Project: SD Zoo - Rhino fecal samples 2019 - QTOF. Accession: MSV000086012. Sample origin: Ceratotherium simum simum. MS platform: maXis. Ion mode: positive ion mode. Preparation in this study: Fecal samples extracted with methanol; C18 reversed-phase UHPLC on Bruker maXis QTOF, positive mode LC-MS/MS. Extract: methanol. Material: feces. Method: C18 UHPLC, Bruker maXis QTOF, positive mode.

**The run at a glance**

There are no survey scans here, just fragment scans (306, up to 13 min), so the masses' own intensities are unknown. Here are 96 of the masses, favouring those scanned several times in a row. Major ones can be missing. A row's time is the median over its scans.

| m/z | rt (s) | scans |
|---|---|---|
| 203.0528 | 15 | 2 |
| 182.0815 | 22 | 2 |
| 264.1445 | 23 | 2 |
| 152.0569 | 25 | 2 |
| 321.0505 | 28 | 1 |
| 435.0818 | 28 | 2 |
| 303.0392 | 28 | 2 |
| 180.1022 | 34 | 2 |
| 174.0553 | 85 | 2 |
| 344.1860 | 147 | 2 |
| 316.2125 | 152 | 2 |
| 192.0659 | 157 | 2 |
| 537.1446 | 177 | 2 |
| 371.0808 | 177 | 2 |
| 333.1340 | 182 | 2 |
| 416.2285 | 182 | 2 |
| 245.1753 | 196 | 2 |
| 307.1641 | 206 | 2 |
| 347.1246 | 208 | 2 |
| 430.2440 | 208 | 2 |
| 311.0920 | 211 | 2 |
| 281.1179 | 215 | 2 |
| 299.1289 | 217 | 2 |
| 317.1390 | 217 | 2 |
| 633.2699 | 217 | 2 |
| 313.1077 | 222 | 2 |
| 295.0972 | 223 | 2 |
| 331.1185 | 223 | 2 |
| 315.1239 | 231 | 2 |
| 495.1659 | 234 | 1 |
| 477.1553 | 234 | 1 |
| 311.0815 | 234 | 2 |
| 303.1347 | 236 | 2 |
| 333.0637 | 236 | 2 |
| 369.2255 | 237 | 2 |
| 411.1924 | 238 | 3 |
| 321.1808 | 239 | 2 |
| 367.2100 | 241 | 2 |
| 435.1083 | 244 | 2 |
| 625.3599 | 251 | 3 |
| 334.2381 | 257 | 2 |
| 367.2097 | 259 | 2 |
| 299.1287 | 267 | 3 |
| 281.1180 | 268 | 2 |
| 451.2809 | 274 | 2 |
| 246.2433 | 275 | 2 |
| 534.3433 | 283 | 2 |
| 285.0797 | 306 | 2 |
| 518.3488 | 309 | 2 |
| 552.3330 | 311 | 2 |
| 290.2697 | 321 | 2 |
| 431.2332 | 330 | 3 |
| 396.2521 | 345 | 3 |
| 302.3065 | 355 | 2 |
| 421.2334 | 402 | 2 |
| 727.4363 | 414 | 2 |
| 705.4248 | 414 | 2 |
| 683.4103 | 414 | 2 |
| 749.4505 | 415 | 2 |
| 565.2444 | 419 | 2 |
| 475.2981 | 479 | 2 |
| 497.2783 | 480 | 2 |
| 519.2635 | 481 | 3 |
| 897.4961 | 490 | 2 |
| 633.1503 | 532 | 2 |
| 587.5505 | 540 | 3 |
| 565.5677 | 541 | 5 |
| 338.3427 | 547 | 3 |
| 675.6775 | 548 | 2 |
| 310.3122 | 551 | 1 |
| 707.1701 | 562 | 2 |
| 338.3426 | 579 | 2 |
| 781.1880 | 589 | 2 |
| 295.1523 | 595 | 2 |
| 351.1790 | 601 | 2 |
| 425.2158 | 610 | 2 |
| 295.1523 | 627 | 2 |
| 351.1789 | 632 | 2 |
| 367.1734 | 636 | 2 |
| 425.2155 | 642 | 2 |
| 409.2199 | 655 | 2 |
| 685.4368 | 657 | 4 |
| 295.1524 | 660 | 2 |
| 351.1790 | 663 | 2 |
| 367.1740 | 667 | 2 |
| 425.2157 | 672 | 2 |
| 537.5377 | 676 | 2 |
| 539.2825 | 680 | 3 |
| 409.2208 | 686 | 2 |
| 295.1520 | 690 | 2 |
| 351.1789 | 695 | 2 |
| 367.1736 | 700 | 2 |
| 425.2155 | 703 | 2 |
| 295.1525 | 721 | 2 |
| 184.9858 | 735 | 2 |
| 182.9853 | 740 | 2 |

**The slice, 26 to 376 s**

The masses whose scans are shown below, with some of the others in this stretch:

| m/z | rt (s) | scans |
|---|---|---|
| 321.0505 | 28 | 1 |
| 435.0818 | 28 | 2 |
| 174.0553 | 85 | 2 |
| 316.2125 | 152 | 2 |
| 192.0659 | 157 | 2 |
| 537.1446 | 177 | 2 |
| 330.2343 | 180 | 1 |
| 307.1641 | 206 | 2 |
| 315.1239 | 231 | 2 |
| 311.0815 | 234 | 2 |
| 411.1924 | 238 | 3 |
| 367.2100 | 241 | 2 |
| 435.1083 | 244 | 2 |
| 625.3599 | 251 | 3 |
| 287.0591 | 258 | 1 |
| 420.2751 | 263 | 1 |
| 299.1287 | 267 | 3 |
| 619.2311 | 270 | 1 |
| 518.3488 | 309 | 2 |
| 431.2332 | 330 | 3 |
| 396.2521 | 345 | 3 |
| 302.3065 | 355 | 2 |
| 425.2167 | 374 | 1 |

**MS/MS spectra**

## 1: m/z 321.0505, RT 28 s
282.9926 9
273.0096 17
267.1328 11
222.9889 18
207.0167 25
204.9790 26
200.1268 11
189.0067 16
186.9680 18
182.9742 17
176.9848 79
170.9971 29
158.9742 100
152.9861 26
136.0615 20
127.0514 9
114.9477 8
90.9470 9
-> Ranked ion formulas (unconfirmed): C9H13N4O7S+ 0.08.

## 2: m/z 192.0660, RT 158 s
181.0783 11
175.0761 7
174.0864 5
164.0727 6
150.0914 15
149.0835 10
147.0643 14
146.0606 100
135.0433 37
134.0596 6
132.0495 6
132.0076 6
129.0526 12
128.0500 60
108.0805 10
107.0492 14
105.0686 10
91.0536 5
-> Tentative composition C10H10NO3+. This spectrum alone may not be enough to confirm it.
Annotated peaks:
- 91.0536 = C7H7+
- 107.0492 = C7H7O+
- 108.0805 = C7H10N+
- 128.0500 = C9H6N+
- 134.0596 = C8H8NO+
- 146.0606 = C9H8NO+

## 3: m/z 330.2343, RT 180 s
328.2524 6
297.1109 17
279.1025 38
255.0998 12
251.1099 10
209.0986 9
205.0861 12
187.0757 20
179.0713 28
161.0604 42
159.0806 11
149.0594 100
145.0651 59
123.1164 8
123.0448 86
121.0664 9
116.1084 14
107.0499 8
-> Fragments with one fitting formula: 123.1164 C9H15+, 123.0448 C7H7O2+, 107.0499 C7H7O+.

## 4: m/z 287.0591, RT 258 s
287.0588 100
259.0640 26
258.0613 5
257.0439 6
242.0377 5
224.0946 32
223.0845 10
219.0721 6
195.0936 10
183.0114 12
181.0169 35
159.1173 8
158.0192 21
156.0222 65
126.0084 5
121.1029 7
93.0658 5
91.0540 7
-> Tentative composition C15H12ClN2O2+.
Annotated peaks:
- 91.0540 = C7H7+
- 156.0222 = C7H7ClNO+
- 181.0169 = C8H6ClN2O+
- 224.0946 = C14H12N2O+•
- 242.0377 = C14H9ClNO+
- 259.0640 = C14H12ClN2O+
- 287.0588 = C15H12ClN2O2+ (precursor)

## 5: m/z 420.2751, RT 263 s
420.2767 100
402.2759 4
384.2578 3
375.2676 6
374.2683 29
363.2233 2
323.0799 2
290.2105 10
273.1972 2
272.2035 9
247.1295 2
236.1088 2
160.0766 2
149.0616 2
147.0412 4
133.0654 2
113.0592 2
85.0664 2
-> Tentative composition C24H38NO5+. This scan alone may not settle the call.
Annotated peaks:
- 113.0592 = C6H9O2+
- 133.0654 = C9H9O+
- 160.0766 = C10H10NO+
- 374.2683 = C23H36NO3+
- 420.2767 = C24H38NO5+ (precursor)
Structure candidates for C24H37NO5 [M+H]+, most likely first:
- Aspochalasin E, CC1=CC2C=C(C)C(C)C3C(CC(C)C)NC(=O)C23C(=O)CC(O)C(O)C(O)CC1 0.08
- CC1=CC2C(O)C(C)=C(C)C3C(CC(C)C)NC(=O)C23C(=O)CC(O)C(O)CCC1 0.04
- other 0.88

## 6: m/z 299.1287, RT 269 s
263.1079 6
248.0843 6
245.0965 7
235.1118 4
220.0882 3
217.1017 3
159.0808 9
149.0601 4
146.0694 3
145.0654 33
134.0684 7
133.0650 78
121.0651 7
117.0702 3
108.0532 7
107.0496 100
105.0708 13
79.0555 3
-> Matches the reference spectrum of Enterolactone. Formula C18H18O4, ion [M+H]+, structure O=C1OCC(Cc2cccc(O)c2)C1Cc1cccc(O)c1.
Annotated peaks:
- 105.0708 = C8H9+
- 107.0496 = C7H7O+
- 117.0702 = C9H9+
- 121.0651 = C8H9O+
- 133.0650 = C9H9O+
- 145.0654 = C10H9O+
- 149.0601 = C9H9O2+
- 159.0808 = C11H11O+
- 217.1017 = C17H13+
- 245.0965 = C18H13O+

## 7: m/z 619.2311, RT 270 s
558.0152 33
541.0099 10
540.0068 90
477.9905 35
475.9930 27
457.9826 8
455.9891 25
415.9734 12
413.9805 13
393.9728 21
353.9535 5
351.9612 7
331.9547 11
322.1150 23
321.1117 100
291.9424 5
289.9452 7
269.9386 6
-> Comes out with scan 6, and the two masses fit one molecule, C18H18O4, as [M+H]+ there and [2M+Na]+ here. That would make the ion C36H36NaO8+.

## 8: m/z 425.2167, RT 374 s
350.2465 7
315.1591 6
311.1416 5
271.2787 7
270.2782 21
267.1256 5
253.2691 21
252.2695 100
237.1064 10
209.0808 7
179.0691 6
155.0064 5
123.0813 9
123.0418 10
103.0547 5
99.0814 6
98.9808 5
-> Fragments with one fitting formula: 123.0813 C8H11O+, 99.0814 C6H11O+.

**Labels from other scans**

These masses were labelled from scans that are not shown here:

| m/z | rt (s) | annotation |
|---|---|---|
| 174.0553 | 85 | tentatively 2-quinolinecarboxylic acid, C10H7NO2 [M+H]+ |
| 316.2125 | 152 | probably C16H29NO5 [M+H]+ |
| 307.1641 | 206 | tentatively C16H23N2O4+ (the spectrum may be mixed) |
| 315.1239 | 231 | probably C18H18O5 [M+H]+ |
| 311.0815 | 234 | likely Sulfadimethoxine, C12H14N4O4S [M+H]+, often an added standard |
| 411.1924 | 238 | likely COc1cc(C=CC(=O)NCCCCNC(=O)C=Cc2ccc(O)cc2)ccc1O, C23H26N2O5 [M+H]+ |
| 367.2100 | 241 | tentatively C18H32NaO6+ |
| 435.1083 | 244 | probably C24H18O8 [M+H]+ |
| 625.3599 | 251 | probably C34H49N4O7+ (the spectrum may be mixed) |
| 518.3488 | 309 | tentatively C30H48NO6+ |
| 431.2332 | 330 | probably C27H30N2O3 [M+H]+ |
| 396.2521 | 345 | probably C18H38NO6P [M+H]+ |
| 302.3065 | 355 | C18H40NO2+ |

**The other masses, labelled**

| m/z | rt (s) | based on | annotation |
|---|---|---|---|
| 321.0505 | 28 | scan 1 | not assigned |
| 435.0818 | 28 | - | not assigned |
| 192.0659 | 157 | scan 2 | tentatively C10H10NO3+ |
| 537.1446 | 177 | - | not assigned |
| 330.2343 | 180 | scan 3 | not assigned |
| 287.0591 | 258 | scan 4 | tentatively C15H12ClN2O2+ |
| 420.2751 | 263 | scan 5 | tentatively C24H38NO5+ |
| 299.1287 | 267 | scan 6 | putatively Enterolactone, C18H18O4 [M+H]+ |
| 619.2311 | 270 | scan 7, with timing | probably [2M+Na]+ of the molecule that gives 299.1287 (putatively Enterolactone) |
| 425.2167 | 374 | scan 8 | not assigned |

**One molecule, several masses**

- At 267 s, 2 masses probably come from one molecule, putatively Enterolactone (C18H18O4): 299.1287 [M+H]+ and 619.2311 [2M+Na]+.